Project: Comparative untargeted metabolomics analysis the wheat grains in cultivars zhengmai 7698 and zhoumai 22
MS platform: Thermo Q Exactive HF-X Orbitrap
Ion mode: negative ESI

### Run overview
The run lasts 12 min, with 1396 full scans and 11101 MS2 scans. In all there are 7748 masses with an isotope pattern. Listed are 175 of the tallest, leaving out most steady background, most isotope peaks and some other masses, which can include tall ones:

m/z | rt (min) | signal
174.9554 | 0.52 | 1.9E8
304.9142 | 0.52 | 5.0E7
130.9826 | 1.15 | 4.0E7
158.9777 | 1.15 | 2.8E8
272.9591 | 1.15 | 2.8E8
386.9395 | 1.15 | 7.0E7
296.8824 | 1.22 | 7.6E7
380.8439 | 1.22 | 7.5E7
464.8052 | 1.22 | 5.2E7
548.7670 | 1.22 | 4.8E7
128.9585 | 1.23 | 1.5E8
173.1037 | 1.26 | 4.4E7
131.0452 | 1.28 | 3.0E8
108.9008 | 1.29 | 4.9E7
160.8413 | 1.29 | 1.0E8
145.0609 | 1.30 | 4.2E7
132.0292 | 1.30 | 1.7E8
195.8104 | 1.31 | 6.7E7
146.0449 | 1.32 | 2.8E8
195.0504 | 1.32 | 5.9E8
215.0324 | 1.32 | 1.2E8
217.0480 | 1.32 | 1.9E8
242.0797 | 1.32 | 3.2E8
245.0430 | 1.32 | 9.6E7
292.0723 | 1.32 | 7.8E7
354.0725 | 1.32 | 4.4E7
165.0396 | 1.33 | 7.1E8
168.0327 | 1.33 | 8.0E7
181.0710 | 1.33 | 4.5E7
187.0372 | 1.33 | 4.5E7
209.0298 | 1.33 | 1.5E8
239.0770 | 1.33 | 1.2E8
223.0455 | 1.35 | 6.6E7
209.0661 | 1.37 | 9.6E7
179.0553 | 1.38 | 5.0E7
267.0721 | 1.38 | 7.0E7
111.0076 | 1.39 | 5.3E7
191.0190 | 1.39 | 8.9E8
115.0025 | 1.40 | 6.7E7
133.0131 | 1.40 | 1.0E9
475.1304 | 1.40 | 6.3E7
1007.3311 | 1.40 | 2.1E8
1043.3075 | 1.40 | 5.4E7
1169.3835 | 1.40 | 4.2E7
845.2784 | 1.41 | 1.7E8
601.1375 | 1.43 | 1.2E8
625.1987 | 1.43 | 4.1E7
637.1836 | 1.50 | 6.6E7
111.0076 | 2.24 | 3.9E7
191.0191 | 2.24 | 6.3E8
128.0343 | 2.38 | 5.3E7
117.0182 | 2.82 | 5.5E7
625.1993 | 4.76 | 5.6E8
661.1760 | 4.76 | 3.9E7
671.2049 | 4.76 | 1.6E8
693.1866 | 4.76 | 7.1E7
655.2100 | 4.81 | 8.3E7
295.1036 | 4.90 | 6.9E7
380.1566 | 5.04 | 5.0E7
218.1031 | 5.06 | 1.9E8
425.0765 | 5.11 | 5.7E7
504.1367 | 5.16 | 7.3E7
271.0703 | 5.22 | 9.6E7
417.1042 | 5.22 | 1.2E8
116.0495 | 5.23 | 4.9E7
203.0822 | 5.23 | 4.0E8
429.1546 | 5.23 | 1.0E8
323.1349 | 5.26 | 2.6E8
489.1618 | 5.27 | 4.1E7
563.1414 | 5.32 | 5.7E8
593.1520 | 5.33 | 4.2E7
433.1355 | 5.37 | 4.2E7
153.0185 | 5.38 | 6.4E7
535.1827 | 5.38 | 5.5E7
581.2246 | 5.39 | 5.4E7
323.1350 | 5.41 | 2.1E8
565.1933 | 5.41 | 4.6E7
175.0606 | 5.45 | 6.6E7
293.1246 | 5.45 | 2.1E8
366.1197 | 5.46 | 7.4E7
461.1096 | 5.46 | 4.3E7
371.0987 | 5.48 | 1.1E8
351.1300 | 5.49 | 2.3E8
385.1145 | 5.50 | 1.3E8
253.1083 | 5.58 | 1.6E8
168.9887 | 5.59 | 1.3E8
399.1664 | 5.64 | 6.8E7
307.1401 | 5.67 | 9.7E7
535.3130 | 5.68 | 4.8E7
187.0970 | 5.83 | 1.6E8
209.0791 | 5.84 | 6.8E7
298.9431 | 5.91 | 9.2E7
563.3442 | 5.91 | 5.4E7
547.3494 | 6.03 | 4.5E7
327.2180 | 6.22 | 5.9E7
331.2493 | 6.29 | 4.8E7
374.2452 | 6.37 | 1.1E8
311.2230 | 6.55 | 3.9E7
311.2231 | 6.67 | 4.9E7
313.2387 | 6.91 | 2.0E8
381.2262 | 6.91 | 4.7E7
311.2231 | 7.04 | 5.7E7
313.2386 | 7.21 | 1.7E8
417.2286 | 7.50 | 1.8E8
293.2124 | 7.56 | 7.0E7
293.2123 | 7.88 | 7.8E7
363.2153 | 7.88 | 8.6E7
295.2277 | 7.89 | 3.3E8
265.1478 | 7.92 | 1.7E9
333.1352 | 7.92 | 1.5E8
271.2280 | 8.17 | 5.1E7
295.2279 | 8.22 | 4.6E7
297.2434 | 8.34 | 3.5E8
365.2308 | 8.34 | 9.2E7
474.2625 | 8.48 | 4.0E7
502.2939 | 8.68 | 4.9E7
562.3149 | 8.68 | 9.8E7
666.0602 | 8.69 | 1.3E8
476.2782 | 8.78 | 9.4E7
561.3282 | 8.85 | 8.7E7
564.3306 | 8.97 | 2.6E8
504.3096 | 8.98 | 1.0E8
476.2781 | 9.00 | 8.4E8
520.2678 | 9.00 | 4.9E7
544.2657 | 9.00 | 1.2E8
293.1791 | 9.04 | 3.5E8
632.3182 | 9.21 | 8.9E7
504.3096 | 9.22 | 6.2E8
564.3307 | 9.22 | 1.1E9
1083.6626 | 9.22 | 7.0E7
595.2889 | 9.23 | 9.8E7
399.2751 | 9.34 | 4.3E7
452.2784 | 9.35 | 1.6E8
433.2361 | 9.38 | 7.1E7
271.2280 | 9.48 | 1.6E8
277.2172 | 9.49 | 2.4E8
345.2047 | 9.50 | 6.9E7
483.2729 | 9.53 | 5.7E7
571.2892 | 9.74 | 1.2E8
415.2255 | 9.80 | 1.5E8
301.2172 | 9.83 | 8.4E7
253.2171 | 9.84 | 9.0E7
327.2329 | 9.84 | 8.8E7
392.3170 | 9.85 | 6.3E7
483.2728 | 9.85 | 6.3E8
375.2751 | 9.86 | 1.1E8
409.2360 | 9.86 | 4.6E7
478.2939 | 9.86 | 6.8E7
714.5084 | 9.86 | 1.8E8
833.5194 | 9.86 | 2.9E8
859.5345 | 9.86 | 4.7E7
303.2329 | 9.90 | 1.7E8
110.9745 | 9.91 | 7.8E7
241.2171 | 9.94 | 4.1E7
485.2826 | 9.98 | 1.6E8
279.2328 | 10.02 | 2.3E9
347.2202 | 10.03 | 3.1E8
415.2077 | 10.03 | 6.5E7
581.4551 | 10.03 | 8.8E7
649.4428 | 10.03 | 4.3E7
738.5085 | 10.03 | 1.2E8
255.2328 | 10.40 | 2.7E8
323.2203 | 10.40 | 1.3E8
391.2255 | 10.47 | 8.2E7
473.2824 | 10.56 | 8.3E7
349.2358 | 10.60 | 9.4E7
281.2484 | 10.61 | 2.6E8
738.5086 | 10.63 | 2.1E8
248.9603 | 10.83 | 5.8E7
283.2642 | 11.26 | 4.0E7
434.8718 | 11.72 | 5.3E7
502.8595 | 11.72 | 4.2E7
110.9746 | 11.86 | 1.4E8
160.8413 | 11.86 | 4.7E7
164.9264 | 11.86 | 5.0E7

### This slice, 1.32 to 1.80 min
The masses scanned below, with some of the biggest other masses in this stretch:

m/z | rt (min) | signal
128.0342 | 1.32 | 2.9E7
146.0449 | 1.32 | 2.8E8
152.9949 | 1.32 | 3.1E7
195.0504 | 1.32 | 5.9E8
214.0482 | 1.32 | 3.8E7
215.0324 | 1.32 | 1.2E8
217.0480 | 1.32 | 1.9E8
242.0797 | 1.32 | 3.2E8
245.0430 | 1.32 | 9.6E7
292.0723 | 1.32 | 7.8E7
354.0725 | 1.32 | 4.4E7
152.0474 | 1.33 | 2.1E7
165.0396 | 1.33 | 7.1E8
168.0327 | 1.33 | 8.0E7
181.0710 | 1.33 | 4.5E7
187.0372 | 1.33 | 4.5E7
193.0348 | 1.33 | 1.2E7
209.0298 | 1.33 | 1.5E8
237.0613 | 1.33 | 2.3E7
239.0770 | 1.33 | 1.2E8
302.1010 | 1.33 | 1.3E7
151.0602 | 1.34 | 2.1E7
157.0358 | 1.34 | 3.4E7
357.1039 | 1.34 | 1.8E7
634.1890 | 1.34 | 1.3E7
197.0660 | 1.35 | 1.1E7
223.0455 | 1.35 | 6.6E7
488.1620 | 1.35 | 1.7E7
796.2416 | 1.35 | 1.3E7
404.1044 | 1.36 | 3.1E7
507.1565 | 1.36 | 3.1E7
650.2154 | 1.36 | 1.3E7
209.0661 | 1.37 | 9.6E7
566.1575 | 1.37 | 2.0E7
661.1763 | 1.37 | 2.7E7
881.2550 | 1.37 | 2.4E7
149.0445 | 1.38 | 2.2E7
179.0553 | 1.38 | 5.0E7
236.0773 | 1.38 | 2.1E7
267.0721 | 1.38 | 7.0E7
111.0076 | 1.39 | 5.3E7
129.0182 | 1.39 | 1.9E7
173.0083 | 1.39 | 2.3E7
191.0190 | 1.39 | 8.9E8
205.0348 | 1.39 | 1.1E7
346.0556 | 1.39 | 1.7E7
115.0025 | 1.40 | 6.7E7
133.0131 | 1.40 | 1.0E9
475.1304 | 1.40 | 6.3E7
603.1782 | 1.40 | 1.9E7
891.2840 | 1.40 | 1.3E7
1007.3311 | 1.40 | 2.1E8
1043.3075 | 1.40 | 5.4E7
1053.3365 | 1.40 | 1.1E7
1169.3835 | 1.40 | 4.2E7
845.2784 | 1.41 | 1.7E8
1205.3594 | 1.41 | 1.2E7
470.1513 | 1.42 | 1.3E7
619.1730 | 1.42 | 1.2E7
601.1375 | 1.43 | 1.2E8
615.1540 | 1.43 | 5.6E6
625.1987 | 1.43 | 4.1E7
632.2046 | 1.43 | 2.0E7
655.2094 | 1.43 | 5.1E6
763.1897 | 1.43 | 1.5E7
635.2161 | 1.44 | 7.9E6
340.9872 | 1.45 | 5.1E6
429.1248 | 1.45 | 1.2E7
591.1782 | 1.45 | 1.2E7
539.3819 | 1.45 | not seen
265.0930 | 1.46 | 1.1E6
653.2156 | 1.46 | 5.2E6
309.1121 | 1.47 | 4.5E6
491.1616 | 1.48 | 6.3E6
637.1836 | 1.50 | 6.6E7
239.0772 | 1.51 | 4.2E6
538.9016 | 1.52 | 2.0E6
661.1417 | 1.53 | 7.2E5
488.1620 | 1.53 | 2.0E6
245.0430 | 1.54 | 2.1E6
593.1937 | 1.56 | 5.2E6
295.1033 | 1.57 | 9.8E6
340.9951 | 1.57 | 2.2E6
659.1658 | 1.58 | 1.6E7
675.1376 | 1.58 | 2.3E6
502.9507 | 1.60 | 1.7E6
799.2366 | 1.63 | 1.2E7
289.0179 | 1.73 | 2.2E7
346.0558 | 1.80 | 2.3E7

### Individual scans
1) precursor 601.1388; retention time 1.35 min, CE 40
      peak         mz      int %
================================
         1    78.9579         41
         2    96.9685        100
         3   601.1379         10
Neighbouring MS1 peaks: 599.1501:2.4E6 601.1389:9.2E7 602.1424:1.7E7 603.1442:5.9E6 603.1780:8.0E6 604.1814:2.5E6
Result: Tentative formulas, best first: C19H30N4O16P-, score 0.09. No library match.

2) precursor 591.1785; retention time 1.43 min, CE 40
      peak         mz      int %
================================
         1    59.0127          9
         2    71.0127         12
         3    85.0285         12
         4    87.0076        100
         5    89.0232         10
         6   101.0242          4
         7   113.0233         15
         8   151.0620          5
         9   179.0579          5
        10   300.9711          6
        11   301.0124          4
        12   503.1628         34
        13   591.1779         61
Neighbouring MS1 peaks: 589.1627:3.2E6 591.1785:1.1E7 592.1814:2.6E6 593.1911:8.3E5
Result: Formula: undetermined. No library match.

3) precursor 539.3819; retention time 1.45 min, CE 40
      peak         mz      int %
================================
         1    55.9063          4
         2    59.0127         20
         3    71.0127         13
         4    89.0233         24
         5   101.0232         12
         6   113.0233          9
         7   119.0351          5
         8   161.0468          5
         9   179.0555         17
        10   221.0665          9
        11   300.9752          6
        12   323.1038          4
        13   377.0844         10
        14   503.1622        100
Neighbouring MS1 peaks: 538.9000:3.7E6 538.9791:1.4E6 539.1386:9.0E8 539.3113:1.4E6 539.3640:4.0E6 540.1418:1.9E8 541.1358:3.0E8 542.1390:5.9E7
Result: Formula: undetermined. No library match.

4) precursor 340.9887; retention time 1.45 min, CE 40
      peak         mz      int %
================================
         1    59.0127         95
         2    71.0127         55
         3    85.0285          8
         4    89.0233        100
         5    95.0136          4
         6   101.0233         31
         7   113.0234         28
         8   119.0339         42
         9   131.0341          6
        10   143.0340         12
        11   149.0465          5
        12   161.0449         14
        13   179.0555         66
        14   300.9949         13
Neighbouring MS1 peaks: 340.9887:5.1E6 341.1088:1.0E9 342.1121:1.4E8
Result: Formula: undetermined. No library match. The spectrum may be mixed.

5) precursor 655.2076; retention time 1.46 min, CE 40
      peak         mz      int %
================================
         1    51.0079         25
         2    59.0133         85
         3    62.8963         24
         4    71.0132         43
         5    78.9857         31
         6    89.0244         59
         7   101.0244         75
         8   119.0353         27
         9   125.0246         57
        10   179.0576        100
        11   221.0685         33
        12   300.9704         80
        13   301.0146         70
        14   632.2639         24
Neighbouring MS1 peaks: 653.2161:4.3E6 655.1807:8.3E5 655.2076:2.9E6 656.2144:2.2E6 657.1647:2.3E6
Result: Formula: undetermined. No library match.

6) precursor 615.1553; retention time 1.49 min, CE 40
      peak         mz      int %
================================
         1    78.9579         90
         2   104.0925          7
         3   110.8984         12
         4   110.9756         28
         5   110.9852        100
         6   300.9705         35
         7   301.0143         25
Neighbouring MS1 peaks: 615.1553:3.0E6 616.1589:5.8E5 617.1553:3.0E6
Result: Best ion formula, uncertain: C20H36ClO19-. Another ion of the same compound would help confirm this. (p = 0.77).
Fragment ions:
  110.9852 = C2H4ClO3-
  78.9579 = CClO2-

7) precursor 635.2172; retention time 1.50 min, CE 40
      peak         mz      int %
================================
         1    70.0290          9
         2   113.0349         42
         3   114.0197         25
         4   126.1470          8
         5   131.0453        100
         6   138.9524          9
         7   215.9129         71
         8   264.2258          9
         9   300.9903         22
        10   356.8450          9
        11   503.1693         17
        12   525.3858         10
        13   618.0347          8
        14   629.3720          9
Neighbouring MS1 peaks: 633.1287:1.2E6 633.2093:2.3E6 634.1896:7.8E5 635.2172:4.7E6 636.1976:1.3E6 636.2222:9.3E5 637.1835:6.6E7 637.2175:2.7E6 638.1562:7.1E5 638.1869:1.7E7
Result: Formula: undetermined. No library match.

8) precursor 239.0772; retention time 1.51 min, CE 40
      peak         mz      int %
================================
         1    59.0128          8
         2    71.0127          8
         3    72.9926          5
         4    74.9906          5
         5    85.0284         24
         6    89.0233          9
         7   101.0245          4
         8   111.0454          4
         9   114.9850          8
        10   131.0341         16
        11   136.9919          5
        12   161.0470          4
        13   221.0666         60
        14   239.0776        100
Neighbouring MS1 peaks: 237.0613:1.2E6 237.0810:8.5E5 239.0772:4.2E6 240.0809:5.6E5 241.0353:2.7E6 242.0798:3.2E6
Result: Mass differences fit C6H12O6 to 59.0128. Formula: undetermined. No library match.

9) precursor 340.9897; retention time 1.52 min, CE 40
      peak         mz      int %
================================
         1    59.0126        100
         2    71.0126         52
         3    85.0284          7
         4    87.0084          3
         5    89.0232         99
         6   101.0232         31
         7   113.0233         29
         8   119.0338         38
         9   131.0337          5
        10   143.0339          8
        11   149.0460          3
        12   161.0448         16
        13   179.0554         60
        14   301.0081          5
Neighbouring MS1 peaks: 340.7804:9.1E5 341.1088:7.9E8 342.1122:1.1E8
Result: Formula: undetermined. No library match. The spectrum may be mixed.

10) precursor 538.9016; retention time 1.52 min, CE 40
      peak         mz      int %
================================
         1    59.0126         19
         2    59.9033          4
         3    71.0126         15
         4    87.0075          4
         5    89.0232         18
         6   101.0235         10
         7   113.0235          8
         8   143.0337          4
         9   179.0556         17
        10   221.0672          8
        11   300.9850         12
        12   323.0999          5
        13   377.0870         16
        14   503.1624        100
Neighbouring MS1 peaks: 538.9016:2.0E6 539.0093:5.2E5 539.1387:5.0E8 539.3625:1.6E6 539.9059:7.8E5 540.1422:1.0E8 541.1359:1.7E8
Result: Formula: undetermined. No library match. The spectrum may be mixed.

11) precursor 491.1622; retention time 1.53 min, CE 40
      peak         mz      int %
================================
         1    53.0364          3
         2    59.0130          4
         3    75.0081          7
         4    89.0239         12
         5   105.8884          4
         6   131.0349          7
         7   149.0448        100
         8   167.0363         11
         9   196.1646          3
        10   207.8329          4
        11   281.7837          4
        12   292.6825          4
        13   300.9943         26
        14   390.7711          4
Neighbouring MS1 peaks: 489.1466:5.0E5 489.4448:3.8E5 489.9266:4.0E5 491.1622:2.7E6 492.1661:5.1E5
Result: Best ion formula, uncertain: C17H31O16-. This scan alone may not settle the call. (p = 0.77).
Fragment ions:
  149.0448 = C5H9O5-
  131.0349 = C5H7O4-
  89.0239 = C3H5O3-
  75.0081 = C2H3O3-
  59.0130 = C2H3O2-

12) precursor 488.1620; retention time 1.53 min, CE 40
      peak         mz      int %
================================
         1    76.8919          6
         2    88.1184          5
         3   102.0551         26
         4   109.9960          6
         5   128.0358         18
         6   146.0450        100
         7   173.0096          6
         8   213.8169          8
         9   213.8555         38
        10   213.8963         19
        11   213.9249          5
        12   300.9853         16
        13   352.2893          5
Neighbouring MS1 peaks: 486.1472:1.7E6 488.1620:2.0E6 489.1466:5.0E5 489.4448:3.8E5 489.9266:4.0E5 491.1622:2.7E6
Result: Best ion formula, uncertain: C17H30NO15-. Another ion of the same compound would help confirm this. (p = 0.60).
Fragment ions:
  146.0450 = C5H8NO4-
  102.0551 = C4H8NO2-

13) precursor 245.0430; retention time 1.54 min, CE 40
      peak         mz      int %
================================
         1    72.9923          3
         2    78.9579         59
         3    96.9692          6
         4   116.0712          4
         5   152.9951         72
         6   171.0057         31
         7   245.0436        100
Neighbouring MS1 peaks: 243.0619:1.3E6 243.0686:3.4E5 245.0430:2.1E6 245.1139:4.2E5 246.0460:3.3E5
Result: Tentative formulas, best first: C6H14O8P-, score 0.86. Top candidate: [M-H]- of C6H15O8P. Under C6H14O8P-: fragments: 171.0057 C3H8O6P-, 152.9951 C3H6O5P-, 96.9692 H2O4P-, 78.9579 O3P-, 72.9923 C2HO3-. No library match.

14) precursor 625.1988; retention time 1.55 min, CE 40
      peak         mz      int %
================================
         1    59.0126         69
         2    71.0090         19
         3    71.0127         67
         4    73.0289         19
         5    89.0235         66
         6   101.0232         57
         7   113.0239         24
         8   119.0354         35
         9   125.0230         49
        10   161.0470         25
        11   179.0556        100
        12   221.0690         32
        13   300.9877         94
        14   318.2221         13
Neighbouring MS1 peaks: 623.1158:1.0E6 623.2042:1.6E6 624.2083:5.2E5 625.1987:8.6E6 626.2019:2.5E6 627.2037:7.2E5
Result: Best ion formula, uncertain: C25H37O18-. (p = 0.76).
Chance of each structure for C25H38O18 [M-H]-:
  COc1cc(O)ccc1OC1OC(COC2OC(COC3OC(CO)C(O)C(O)C3O)C(O)C(O)C2O)C(O)C(O)C1O, p=14%
  COc1cc(OC2OC(COC3OC(COC4OC(CO)C(O)C(O)C4O)C(O)C(O)C3O)C(O)C(O)C2O)ccc1O, p=9%
  COc1ccc(OC2OC(COC3OC(COC4OC(CO)C(O)C(O)C4O)C(O)C(O)C3O)C(O)C(O)C2O)cc1O, p=3%
  not listed, p=74%
Fragment ions:
  179.0556 = C6H11O6-
  125.0230 = C6H5O3-
  113.0239 = C5H5O3-
  101.0232 = C4H5O3-
  89.0235 = C3H5O3-
  73.0289 = C3H5O2-
  71.0127 = C3H3O2-
  59.0126 = C2H3O2-

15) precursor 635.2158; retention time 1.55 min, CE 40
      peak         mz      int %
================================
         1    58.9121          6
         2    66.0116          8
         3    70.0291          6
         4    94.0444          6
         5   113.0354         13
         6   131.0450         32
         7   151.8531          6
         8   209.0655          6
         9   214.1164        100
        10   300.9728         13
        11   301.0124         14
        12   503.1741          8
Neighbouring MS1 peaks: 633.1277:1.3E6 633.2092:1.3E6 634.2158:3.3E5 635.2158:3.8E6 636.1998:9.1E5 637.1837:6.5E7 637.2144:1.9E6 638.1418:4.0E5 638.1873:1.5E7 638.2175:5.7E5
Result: Formula: undetermined. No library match.

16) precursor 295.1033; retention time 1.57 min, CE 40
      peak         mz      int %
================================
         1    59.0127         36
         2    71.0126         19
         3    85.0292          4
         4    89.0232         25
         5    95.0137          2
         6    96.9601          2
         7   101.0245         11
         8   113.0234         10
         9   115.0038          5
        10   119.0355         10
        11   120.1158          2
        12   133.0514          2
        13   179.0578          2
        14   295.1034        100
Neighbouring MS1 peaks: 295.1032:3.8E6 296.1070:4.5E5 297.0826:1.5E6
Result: Formula: undetermined. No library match.

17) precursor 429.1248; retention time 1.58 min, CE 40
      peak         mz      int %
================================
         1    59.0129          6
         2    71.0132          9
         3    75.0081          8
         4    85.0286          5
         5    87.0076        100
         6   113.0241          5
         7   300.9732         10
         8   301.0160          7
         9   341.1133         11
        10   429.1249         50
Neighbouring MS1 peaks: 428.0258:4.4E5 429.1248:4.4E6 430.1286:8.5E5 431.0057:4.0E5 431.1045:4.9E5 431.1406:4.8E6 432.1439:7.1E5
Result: The ion is C15H25O14-. (p = 0.96).
Fragment ions:
  429.1249 = C15H25O14- (precursor)
  113.0241 = C5H5O3-
  87.0076 = C3H3O3-
  85.0286 = C4H5O2-
  75.0081 = C2H3O3-
  71.0132 = C3H3O2-
  59.0129 = C2H3O2-

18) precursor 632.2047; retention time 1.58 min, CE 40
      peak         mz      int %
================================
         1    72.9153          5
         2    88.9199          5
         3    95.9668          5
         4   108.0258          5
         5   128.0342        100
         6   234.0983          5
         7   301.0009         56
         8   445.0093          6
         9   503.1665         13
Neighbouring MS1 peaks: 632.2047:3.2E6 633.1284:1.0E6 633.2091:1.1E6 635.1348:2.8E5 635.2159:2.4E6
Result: Formula: undetermined. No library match.

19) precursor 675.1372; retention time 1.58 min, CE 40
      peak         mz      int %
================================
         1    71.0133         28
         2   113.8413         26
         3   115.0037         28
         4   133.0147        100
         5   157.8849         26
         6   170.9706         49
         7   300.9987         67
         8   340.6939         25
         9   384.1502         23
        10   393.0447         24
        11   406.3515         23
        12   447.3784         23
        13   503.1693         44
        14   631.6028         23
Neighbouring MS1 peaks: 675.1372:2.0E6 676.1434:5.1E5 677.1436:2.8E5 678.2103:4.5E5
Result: Formula: undetermined. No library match.

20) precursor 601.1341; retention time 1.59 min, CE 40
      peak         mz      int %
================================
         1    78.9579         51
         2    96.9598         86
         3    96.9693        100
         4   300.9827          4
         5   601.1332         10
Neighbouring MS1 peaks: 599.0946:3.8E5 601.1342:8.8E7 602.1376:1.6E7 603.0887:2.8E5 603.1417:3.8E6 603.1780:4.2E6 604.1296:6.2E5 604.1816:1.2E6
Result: Reads as inorganic or metal-containing ion. This scan alone may not settle the call. (p = 0.78)

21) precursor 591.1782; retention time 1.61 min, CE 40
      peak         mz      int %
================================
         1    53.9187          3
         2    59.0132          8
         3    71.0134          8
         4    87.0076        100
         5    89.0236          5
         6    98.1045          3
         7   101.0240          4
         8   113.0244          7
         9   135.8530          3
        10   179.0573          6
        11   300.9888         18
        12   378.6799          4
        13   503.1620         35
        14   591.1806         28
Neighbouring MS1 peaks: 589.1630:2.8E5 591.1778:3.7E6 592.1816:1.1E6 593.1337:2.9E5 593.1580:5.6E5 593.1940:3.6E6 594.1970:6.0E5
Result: Best ion formula, uncertain: C21H35O19-. (p = 0.85).
Fragment ions:
  591.1806 = C21H35O19- (precursor)
  113.0244 = C5H5O3-
  89.0236 = C3H5O3-
  87.0076 = C3H3O3-
  71.0134 = C3H3O2-
  59.0132 = C2H3O2-

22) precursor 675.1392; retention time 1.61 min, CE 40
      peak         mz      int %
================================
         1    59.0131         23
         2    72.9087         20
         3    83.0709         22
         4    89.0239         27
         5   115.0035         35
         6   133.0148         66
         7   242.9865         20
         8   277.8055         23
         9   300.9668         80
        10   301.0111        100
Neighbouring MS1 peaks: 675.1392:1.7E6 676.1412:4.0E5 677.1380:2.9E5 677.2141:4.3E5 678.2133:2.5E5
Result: Formula: undetermined. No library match.

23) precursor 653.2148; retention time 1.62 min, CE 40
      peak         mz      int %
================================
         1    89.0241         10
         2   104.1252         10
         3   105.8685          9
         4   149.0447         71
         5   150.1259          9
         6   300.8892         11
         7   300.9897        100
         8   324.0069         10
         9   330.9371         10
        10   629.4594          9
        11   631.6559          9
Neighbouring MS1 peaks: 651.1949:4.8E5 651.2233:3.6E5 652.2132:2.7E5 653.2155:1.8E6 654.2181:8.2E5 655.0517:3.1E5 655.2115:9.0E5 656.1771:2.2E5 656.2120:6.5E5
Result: Formula: undetermined. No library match.

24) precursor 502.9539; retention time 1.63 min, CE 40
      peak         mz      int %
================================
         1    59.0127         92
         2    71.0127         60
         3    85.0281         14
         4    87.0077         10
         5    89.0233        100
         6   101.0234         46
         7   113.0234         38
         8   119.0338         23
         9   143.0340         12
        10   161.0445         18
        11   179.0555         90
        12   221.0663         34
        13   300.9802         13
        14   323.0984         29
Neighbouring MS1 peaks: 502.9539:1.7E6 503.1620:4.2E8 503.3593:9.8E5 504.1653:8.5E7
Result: Formula: undetermined. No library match. The spectrum may be mixed.

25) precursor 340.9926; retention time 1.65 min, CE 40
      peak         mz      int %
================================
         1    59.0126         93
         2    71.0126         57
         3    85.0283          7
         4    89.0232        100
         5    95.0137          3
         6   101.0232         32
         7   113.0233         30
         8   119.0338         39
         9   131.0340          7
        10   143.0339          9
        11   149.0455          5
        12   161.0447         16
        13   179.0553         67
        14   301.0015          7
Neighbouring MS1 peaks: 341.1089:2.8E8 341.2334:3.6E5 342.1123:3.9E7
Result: Formula: undetermined. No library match. The spectrum may be mixed.

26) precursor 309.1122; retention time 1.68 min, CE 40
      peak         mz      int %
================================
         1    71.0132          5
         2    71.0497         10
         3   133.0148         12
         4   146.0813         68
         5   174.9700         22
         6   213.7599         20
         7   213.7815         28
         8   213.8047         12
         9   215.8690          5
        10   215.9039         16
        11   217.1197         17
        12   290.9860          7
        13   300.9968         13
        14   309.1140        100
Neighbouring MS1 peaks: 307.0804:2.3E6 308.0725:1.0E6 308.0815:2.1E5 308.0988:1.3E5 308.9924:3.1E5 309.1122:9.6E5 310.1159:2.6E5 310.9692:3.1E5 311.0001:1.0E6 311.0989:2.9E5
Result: Formula: undetermined. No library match.

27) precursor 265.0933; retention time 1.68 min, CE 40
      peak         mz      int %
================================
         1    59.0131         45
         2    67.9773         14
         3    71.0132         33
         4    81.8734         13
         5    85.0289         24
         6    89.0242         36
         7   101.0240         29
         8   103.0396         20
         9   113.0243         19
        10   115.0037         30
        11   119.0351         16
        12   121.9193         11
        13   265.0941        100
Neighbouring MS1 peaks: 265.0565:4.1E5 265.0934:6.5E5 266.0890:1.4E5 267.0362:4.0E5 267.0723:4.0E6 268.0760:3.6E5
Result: Mass differences fit C6H10O4 to 119.0351, C6H10O5 to 103.0396, C6H12O6 to 85.0289. Tentative formulas, best first: C10H17O8-, score 0.80; C11H21O3S2-, score 0.14. Top candidate: [M-H]- of C10H18O8. Under C10H17O8-: fragment formulas: 119.0351 C4H7O4-, 115.0037 C4H3O4-, 113.0243 C5H5O3-, 103.0396 C4H7O3-, 101.0240 C4H5O3-, 89.0242 C3H5O3-, 85.0289 C4H5O2-, 71.0132 C3H3O2-, 59.0131 C2H3O2-. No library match.

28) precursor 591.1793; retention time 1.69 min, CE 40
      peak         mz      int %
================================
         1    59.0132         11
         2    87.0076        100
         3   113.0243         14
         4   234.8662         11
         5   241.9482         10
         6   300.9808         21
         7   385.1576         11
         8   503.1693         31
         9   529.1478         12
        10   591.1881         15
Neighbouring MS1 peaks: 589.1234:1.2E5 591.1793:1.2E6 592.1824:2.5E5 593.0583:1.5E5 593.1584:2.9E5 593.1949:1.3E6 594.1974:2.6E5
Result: Ion C21H35O19-, likely [M-H]- of C21H36O19; structure open. (p = 0.81).
Chance of each structure for C21H36O19 [M-H]-:
  O=C(O)C1(O)CC(O)C(OC2OC(C(O)CO)C(O)C(OC3OC(CO)C(O)C(O)C3O)C2O)C(C(O)CO)O1 (in silico), p=6%
  alpha-KDN-(2->3)-Galp-(1->4)-Glcp, O=C(O)C1(OC2C(O)C(CO)OC(OC3C(CO)OC(O)C(O)C3O)C2O)CC(O)C(O)C(C(O)C(O)CO)O1, p=6%
  O=C(O)C1(OCC2OC(OC3C(CO)OC(O)C(O)C3O)C(O)C(O)C2O)CC(O)C(O)C(C(O)C(O)CO)O1, p=4%
  O=C(O)C1(O)CC(O)C(O)C(C(O)C(CO)OC2OC(CO)C(O)C(OC3OC(CO)C(O)C(O)C3O)C2O)O1 (in silico), p=3%
  not listed, p=81%
Fragment ions:
  113.0243 = C5H5O3-
  87.0076 = C3H3O3-
  59.0132 = C2H3O2-

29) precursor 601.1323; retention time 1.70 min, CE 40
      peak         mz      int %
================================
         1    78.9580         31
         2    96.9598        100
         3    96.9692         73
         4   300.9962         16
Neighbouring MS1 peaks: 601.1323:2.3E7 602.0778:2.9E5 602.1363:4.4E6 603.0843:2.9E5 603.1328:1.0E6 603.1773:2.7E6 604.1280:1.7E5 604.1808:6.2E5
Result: Reads as inorganic or metal-containing ion. (p = 0.80)

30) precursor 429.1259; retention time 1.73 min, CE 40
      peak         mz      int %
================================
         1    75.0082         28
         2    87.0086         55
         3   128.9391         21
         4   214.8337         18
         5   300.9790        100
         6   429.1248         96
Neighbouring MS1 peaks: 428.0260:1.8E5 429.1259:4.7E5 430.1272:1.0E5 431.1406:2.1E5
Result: Formula: undetermined. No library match.

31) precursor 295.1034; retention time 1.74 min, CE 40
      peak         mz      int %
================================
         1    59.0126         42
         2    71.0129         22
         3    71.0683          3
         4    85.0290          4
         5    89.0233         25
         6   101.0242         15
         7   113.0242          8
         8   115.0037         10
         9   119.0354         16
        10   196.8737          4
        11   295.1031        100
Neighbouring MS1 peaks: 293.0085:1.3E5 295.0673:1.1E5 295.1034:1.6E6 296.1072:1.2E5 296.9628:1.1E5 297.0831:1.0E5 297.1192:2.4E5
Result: Ion C11H19O9-, likely [M-H]- of C11H20O9; structure open. (p = 0.98).
Fragment ions:
  295.1031 = C11H19O9- (precursor)
  115.0037 = C4H3O4-
  113.0242 = C5H5O3-
  101.0242 = C4H5O3-
  89.0233 = C3H5O3-
  85.0290 = C4H5O2-
  71.0129 = C3H3O2-
  59.0126 = C2H3O2-

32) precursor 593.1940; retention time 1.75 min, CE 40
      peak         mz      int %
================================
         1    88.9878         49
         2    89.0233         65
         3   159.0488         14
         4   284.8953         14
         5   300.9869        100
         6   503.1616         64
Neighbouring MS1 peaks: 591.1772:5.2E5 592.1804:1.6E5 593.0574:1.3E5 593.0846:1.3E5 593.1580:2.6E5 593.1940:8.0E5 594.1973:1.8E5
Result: Best ion formula, uncertain: C21H37O19-. This scan alone may not settle the call. (p = 0.72).
Fragment ions:
  89.0233 = C3H5O3-
  88.9878 = C2HO4-

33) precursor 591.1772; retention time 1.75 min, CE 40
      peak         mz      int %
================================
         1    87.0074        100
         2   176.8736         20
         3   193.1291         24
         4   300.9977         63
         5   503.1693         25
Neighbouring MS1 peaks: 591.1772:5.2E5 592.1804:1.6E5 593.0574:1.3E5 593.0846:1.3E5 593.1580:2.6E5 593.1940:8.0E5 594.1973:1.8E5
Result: Ion C21H35O19-, likely [M-H]- of C21H36O19; structure open. This scan alone may not settle the call. (p = 0.80).
Chance of each structure for C21H36O19 [M-H]-:
  O=C(O)C1(O)CC(O)C(OC2OC(C(O)CO)C(O)C(OC3OC(CO)C(O)C(O)C3O)C2O)C(C(O)CO)O1 (in silico), p=4%
  alpha-KDN-(2->3)-Galp-(1->4)-Glcp, O=C(O)C1(OC2C(O)C(CO)OC(OC3C(CO)OC(O)C(O)C3O)C2O)CC(O)C(O)C(C(O)C(O)CO)O1, p=4%
  O=C(O)C1(OCC2OC(OC3C(CO)OC(O)C(O)C3O)C(O)C(O)C2O)CC(O)C(O)C(C(O)C(O)CO)O1, p=3%
  not listed, p=89%
Fragment ions:
  87.0074 = C3H3O3-

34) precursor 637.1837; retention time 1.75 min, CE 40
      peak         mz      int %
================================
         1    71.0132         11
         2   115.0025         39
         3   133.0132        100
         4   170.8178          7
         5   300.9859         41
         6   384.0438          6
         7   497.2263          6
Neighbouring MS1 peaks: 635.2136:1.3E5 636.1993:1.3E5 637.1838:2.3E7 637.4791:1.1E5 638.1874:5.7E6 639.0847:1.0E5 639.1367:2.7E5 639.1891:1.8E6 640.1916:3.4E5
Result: Elutes with scan 28, and together they fit one molecule, C21H36O19, as [M-H]- there and [M+HCOO]- here. The ion is then C22H37O21-.
Fragment ions:
  133.0132 = C4H5O5-
  115.0025 = C4H3O4-
  71.0132 = C3H3O2-

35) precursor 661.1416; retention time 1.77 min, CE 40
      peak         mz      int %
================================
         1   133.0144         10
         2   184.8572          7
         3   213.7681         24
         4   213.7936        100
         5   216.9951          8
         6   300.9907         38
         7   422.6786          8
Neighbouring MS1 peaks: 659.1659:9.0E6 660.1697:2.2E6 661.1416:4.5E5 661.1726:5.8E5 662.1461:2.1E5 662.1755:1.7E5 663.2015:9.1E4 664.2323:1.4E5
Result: Reads as inorganic or metal-containing ion. (p = 0.65) The spectrum may be mixed.

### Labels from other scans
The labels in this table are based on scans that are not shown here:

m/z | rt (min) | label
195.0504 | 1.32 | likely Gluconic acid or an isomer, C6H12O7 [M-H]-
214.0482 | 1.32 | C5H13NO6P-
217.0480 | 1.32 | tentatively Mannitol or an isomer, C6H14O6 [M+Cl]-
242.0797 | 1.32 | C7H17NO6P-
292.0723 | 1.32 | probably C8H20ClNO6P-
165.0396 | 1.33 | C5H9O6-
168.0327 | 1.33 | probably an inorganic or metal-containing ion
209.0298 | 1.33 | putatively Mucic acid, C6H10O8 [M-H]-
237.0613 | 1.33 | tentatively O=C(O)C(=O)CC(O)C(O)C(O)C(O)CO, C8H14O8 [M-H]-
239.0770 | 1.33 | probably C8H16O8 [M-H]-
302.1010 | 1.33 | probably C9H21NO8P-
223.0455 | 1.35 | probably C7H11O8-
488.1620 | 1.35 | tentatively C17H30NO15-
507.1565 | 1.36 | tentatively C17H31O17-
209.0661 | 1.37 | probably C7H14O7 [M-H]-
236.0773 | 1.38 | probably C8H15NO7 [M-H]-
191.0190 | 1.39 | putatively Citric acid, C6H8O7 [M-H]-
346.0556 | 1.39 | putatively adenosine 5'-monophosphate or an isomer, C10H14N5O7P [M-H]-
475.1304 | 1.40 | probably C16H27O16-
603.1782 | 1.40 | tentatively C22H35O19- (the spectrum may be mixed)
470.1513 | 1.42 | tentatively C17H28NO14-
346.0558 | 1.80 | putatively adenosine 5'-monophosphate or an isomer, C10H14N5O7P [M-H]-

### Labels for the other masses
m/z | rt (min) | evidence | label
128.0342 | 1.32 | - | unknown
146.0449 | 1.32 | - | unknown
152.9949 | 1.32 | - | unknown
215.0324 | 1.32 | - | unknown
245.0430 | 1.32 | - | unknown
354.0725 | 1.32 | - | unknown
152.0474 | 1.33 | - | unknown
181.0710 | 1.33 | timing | probably [M-H]- of the molecule that gives 217.0480 (tentatively Mannitol or an isomer)
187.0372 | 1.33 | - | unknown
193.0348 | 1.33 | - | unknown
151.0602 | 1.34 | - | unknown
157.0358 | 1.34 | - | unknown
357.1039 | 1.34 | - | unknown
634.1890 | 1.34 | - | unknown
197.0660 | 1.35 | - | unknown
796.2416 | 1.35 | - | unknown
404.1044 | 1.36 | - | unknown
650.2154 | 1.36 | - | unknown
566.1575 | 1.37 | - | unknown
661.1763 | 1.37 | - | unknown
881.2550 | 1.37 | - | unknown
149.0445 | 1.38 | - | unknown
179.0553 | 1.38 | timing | probably an in-source fragment of the molecule that gives 625.1987 (tentatively C25H37O18-)
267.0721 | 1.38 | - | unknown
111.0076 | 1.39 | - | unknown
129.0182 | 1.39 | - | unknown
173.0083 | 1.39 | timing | probably [M-H-H2O]- of the molecule that gives 191.0190 (putatively Citric acid)
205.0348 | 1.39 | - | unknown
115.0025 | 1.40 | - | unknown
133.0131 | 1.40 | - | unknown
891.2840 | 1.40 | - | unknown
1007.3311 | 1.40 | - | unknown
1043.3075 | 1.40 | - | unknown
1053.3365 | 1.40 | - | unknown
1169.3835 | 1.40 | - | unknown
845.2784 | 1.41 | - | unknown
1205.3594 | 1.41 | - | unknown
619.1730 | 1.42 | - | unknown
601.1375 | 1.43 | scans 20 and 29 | probably an inorganic or metal-containing ion
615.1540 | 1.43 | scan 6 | tentatively C20H36ClO19-
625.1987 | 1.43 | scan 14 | tentatively C25H37O18-
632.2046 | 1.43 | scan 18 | unknown
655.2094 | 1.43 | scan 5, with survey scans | probably an isotope peak of 653.2156
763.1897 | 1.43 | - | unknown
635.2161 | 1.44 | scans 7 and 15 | unknown
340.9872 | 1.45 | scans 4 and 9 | unknown
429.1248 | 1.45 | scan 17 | C15H25O14-
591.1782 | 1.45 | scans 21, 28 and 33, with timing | probably [M-H]- of the molecule that gives 637.1836 (C21H36O19)
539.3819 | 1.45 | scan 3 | unknown
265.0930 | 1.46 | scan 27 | unknown
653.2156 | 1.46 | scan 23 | unknown
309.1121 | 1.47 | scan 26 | unknown
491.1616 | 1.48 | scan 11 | tentatively C17H31O16-
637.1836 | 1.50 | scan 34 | probably C21H36O19 [M+HCOO]-
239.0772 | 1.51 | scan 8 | unknown
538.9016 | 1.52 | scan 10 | unknown
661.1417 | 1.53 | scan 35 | probably an inorganic or metal-containing ion
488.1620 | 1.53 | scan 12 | tentatively C17H30NO15-
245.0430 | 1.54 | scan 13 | unknown
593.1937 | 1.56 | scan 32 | tentatively C21H37O19-
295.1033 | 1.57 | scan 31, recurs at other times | probably C11H20O9 [M-H]- (perhaps background, or a peak's tail)
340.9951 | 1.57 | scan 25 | unknown
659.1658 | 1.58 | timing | probably [M-H+HCOONa]- of the molecule that gives 637.1836 (C21H36O19)
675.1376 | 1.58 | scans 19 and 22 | unknown
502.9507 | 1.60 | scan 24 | unknown
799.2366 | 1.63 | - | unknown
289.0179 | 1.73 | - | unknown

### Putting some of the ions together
- At 1.32 min, 2 masses probably come from one molecule, tentatively Mannitol or an isomer (C6H14O6): 217.0480 [M+Cl]- and 181.0710 [M-H]-.
- At 1.39 min, 2 masses probably come from one molecule, putatively Citric acid (C6H8O7): 191.0190 [M-H]- and 173.0083 [M-H-H2O]-.
- At 1.50 min, 3 masses probably come from one molecule, C21H36O19: 637.1836 [M+HCOO]-, 591.1782 [M-H]- and 659.1658 [M-H+HCOONa]-.